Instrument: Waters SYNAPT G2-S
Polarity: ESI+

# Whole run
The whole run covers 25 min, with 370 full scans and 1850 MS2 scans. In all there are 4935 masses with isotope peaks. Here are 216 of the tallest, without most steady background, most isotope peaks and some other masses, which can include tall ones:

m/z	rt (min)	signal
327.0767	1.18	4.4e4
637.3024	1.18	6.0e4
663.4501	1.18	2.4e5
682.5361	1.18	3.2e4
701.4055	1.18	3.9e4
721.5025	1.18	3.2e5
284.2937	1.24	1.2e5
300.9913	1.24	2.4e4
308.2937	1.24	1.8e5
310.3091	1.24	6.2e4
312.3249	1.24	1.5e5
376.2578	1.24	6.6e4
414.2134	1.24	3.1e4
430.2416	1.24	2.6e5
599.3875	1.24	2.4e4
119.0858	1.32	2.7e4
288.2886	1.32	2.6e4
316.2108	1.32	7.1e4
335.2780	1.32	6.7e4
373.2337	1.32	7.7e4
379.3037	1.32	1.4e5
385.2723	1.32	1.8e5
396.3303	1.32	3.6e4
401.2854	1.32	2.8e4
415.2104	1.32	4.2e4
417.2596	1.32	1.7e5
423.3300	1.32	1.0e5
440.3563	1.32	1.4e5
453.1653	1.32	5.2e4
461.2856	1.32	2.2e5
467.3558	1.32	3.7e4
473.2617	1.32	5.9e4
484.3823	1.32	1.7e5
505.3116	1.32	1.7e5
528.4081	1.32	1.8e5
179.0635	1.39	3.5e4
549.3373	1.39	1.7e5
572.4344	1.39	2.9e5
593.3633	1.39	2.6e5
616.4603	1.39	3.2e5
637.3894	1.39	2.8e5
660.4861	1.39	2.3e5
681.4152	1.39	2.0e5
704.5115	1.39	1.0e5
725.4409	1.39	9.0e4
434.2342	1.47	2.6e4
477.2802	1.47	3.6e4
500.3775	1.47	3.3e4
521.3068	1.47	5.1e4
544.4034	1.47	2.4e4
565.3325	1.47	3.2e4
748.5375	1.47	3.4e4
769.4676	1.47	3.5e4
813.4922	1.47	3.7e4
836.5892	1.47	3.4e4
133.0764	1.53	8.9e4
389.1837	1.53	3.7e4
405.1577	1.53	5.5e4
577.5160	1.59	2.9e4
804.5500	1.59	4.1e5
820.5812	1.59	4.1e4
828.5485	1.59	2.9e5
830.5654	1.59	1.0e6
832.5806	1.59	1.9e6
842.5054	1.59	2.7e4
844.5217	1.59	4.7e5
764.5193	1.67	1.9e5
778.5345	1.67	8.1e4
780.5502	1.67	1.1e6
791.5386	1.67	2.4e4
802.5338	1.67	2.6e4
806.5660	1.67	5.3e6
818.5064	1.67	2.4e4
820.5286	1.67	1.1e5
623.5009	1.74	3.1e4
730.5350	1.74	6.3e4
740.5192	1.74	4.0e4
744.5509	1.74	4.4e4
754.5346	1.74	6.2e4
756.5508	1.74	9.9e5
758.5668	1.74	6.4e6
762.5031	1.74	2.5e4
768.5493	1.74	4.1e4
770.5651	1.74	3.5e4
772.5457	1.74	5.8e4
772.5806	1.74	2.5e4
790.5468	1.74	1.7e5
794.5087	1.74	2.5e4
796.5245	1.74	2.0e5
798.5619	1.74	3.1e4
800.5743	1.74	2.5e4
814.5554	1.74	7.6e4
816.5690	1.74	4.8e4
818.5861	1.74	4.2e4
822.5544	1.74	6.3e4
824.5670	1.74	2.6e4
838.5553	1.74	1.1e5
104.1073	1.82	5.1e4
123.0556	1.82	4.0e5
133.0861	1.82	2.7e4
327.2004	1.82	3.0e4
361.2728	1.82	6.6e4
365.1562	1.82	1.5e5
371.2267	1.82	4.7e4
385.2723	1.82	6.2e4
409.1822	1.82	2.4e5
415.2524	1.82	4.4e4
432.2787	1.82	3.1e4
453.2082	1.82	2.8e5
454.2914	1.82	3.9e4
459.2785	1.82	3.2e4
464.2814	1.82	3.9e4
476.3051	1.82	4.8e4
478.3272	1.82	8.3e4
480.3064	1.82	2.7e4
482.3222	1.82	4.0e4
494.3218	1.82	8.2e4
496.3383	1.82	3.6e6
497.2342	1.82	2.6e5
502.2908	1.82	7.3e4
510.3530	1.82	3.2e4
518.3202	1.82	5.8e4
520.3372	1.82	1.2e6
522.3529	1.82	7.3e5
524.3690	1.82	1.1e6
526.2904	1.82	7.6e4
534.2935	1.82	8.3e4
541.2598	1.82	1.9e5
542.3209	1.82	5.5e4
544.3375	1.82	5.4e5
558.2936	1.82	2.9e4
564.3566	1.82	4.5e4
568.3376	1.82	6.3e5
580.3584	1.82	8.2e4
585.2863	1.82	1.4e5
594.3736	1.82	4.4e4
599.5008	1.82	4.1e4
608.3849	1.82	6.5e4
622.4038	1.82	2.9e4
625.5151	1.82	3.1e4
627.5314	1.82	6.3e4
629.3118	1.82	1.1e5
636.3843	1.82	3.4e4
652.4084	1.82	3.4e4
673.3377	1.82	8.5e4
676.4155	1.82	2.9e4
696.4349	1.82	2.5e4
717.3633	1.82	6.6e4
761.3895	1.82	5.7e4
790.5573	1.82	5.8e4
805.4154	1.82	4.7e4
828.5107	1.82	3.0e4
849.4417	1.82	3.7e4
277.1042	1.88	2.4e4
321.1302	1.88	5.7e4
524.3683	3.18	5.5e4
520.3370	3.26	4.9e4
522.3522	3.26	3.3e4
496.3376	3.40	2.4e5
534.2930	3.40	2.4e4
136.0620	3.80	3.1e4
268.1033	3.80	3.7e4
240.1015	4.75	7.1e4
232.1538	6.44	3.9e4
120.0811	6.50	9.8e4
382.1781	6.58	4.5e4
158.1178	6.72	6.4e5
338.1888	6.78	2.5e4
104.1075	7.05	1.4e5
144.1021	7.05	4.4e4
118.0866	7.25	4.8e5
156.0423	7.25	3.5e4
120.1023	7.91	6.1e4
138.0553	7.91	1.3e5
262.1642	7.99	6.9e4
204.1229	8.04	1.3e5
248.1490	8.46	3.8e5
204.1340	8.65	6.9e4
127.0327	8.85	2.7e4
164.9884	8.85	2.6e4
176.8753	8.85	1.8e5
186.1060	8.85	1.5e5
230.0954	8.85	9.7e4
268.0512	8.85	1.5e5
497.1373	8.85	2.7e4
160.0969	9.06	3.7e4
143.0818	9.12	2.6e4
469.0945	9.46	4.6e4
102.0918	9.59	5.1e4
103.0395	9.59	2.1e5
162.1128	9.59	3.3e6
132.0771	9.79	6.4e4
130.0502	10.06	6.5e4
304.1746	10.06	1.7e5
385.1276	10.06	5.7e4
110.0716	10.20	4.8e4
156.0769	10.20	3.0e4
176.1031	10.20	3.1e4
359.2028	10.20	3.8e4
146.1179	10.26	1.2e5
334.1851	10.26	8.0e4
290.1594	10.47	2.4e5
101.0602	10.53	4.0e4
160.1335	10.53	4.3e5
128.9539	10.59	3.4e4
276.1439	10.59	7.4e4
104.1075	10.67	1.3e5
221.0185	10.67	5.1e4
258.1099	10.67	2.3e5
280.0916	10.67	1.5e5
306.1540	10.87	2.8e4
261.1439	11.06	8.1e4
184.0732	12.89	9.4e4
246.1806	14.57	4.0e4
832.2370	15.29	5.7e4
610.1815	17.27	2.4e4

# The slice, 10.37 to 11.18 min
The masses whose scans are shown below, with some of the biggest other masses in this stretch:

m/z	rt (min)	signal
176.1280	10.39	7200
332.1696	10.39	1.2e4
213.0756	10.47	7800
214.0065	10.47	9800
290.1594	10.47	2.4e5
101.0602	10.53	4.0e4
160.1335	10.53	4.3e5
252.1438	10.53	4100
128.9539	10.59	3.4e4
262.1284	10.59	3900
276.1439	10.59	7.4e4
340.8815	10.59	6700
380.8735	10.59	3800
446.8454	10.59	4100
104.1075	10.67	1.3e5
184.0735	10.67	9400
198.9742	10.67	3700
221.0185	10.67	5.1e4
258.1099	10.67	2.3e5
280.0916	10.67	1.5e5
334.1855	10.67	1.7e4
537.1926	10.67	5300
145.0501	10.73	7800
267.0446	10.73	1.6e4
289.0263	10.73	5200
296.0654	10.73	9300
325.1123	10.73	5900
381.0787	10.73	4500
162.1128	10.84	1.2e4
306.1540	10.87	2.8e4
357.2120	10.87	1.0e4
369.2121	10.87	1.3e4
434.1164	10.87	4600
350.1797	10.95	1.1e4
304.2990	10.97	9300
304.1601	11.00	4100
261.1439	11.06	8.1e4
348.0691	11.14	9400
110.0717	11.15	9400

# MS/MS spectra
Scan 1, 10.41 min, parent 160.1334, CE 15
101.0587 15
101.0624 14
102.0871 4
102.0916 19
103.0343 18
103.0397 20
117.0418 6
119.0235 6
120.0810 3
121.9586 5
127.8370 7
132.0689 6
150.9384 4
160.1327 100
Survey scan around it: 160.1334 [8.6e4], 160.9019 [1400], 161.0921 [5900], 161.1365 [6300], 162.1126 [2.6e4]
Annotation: The ion is C8H18NO2+. A better scan would help confirm this.

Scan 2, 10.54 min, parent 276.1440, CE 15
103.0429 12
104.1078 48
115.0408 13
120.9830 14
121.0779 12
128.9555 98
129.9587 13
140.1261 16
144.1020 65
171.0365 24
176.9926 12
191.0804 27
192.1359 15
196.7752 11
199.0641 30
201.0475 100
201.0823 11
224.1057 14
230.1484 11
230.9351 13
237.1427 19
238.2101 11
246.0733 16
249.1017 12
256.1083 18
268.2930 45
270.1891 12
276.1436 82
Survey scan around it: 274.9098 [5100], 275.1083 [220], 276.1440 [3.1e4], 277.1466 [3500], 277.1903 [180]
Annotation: Precursor loses C5H8O4 to 144.1020. Low-mass fragments fit 104.1078 C5H14NO+. Commonly read as 104.1078 (choline), though other structures fit.

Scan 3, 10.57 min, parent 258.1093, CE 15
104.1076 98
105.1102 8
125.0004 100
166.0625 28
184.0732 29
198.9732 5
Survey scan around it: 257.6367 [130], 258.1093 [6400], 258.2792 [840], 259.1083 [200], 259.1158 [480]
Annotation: The ion is C8H21NO6P+. Estimated probability 1.00.
Peaks:
m/z 104.1076 C5H14NO+ loss of C3H7O5P
m/z 125.0004 C2H6O4P+ loss of C6H15NO2
m/z 166.0625 C5H13NO3P+ loss of C3H8O3
m/z 184.0732 C5H15NO4P+ loss of C3H6O2

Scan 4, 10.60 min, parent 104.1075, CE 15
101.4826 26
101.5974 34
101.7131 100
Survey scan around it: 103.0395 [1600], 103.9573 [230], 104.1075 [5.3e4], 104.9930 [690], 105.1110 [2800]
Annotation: Comes out with scan 3, which has this ion among its fragments, so it may be a piece broken off in the ion source. Going by this scan only: The ion is C5H14NO+. Possibly formed in the source. Some main peaks are unassigned, so the spectrum may be mixed.

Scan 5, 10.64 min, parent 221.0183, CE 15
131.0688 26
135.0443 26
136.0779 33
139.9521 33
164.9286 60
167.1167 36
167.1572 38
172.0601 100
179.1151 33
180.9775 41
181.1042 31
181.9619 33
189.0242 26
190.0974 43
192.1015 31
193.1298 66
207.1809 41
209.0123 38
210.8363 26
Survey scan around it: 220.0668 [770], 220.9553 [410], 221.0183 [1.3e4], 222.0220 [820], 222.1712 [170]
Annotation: The ion is C5H11NaO6P+. Possibly formed in the source. Some main peaks are unassigned, so the spectrum may be mixed.

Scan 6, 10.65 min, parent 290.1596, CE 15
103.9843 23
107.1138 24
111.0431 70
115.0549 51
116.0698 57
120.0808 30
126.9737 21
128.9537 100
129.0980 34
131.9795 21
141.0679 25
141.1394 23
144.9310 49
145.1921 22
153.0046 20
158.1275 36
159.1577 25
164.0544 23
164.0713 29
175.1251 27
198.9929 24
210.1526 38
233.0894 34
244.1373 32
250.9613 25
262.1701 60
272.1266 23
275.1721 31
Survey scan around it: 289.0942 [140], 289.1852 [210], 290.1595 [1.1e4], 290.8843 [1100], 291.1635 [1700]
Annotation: The ion is C13H24NO6+. A better scan would help confirm this. Some main peaks are unassigned, so the spectrum may be mixed.

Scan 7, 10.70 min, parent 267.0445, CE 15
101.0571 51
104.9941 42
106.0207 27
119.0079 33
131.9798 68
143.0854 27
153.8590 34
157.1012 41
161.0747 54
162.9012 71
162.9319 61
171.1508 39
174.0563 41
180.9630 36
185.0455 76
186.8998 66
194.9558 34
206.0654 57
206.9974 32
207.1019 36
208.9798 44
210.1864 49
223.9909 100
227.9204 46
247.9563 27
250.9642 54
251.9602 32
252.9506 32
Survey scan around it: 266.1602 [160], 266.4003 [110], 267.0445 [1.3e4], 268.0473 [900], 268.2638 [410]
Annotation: No confident match or formula.

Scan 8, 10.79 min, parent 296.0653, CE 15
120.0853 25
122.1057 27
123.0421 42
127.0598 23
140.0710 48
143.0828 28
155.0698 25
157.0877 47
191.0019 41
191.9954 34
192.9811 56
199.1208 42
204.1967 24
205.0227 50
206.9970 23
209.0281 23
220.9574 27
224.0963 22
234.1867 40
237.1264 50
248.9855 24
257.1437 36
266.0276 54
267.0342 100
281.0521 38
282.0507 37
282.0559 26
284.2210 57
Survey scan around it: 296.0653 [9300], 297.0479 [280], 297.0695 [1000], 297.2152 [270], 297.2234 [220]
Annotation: This mass peaks at the same time as that of scan 3, and together they fit one molecule, C8H20NO6P, as [M+H]+ there and [M+K]+ here. So this ion is probably C8H20KNO6P+.

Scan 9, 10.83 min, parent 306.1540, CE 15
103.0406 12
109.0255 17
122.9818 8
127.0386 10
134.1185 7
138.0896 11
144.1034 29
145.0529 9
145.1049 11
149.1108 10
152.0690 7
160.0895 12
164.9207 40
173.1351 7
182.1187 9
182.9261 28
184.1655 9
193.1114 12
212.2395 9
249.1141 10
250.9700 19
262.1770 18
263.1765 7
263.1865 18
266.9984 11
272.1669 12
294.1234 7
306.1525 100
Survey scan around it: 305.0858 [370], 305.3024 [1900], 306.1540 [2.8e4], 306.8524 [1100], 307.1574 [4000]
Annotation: Precursor loses H2S to 272.1669, C6H10O5 to 144.1034. Low-mass fragments fit 134.1185 C6H16NO2+.

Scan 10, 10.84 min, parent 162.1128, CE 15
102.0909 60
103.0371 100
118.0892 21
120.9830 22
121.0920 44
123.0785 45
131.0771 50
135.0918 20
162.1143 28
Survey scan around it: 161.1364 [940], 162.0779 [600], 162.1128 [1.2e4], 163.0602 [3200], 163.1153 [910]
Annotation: The ion is C7H16NO3+. A better scan would help confirm this. Some main peaks are unassigned, so the spectrum may be mixed.

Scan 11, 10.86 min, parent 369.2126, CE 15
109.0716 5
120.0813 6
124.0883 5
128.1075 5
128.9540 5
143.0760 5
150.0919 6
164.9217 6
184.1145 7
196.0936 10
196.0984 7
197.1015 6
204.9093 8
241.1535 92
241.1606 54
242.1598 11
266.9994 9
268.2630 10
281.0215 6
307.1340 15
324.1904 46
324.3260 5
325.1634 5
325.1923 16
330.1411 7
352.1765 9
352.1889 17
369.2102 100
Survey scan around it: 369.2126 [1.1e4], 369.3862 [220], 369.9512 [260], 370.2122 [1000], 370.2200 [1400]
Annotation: Precursor loses NH3 to 352.1889. Low-mass fragments fit 120.0813 C8H10N+.

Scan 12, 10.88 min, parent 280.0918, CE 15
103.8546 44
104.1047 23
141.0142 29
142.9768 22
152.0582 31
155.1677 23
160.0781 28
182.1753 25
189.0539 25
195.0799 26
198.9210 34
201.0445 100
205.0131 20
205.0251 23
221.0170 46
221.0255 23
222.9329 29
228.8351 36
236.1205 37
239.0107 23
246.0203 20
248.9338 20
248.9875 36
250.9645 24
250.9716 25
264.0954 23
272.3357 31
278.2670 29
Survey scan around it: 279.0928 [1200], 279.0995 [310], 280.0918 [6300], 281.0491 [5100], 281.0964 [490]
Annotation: This mass peaks at the same time as that of scan 3, and together they fit one molecule, C8H20NO6P, as [M+H]+ there and [M+Na]+ here. That would make the ion C8H20NNaO6P+.

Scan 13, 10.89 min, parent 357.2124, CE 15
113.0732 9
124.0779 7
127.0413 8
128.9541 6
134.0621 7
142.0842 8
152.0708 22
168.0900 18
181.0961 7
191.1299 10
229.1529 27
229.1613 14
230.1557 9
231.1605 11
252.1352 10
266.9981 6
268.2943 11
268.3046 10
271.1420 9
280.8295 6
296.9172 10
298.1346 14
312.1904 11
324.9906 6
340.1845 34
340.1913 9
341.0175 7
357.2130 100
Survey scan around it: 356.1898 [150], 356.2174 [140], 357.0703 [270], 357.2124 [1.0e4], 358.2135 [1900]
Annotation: Tentative composition C16H29N4O5+. A better scan would help confirm this.

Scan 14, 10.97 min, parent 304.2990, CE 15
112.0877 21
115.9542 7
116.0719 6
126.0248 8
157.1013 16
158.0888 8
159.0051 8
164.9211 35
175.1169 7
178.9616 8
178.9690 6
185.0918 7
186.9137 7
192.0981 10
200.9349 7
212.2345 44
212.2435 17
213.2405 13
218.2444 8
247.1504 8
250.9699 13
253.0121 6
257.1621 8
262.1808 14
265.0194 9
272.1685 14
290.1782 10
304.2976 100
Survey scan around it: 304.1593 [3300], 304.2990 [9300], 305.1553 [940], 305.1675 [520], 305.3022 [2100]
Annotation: Unknown.

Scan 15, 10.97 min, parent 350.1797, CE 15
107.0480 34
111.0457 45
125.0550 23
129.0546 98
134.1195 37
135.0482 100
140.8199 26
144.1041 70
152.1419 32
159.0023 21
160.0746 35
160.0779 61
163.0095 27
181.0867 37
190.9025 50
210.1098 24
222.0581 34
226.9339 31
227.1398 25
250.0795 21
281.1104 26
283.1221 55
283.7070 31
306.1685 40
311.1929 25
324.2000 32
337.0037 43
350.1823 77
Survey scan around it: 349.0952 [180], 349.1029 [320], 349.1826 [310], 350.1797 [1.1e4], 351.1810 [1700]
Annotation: Tentative composition C15H28NO8+. A better scan would help confirm this. Some main peaks are unassigned, so the spectrum may be mixed.

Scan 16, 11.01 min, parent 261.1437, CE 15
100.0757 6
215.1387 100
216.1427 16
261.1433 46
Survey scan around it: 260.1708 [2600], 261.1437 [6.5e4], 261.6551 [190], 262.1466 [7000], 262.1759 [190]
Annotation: C11H21N2O5+; most likely C11H20N2O5 as [M+H]+. No structure assigned. Estimated probability 0.76.
Peaks:
m/z 100.0757 C5H10NO+ loss of C6H11NO4
m/z 215.1387 C10H19N2O3+ loss of CH2O2
m/z 261.1433 C11H21N2O5+ (precursor)

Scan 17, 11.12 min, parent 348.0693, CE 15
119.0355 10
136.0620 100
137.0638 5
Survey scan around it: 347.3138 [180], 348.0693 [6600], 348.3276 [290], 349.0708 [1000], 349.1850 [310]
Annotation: [M+H]+ of C10H14N5O7P; probably adenosine 5'-monophosphate, Nc1ncnc2c1ncn2C1OC(COP(=O)(O)O)C(O)C1O or a near isomer. Estimated probability 0.84.
Ranked candidates for C10H14N5O7P [M+H]+:
adenosine 5'-monophosphate, Nc1ncnc2c1ncn2C1OC(COP(=O)(O)O)C(O)C1O: 30%
3'-AMP, Nc1ncnc2c1ncn2C1OC(CO)C(OP(=O)(O)O)C1O: 5%
2'-Adenylic acid, Nc1ncnc2c1ncn2C1OC(CO)C(O)C1OP(=O)(O)O: 4%
not listed: 61%
Peaks:
m/z 119.0355 C5H3N4+
m/z 136.0620 C5H6N5+

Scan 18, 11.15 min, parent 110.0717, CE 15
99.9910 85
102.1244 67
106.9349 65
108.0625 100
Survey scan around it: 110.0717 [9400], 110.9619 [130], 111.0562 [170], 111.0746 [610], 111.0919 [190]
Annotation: Tentative composition C5H8N3+. Possibly formed in the source. Some main peaks are unassigned, so the spectrum may be mixed.

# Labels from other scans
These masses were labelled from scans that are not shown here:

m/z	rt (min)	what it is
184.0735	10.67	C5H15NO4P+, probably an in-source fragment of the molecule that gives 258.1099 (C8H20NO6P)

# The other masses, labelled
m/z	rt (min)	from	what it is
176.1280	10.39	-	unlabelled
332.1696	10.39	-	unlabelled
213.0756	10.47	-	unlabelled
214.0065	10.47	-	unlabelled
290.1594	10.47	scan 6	probably C13H24NO6+ (the spectrum may be mixed)
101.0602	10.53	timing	probably an in-source fragment of the molecule that gives 160.1335 (C8H18NO2+)
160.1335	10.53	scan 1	probably C8H18NO2+
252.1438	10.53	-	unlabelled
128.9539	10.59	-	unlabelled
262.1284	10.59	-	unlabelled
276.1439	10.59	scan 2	unlabelled
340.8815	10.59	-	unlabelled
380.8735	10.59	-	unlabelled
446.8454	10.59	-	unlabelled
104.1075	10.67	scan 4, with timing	C5H14NO+, probably an in-source fragment of the molecule that gives 258.1099 (C8H20NO6P)
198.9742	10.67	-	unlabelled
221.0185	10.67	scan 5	probably C5H11NaO6P+ (the spectrum may be mixed)
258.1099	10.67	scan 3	C8H21NO6P+, which with 280.0916, 296.0654, 537.1926, 104.1075 and 184.0735 fits [M+H]+ of C8H20NO6P
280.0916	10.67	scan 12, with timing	probably [M+Na]+ of the molecule that gives 258.1099 (C8H20NO6P)
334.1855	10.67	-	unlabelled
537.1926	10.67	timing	probably [2M+Na]+ of the molecule that gives 258.1099 (C8H20NO6P)
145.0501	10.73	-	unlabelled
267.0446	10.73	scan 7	unlabelled
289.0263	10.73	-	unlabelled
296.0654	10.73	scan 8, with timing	probably [M+K]+ of the molecule that gives 258.1099 (C8H20NO6P)
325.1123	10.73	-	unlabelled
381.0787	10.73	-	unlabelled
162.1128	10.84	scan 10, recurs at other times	probably C7H16NO3+ (the spectrum may be mixed) (perhaps background, or a peak's tail)
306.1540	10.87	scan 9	unlabelled
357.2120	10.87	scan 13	tentatively C16H29N4O5+
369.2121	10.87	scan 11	unlabelled
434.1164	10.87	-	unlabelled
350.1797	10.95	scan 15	tentatively C15H28NO8+ (the spectrum may be mixed)
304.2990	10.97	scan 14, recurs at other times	unlabelled (perhaps background, or a peak's tail)
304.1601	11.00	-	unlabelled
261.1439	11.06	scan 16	probably C11H20N2O5 [M+H]+
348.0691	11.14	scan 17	likely adenosine 5'-monophosphate or an isomer, C10H14N5O7P [M+H]+
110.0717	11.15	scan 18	tentatively C5H8N3+ (the spectrum may be mixed)

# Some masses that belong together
- At 10.67 min, 6 masses probably come from one molecule, C8H20NO6P: 258.1099 [M+H]+, 280.0916 [M+Na]+, 296.0654 [M+K]+, 537.1926 [2M+Na]+, 104.1075 fragment and 184.0735 fragment.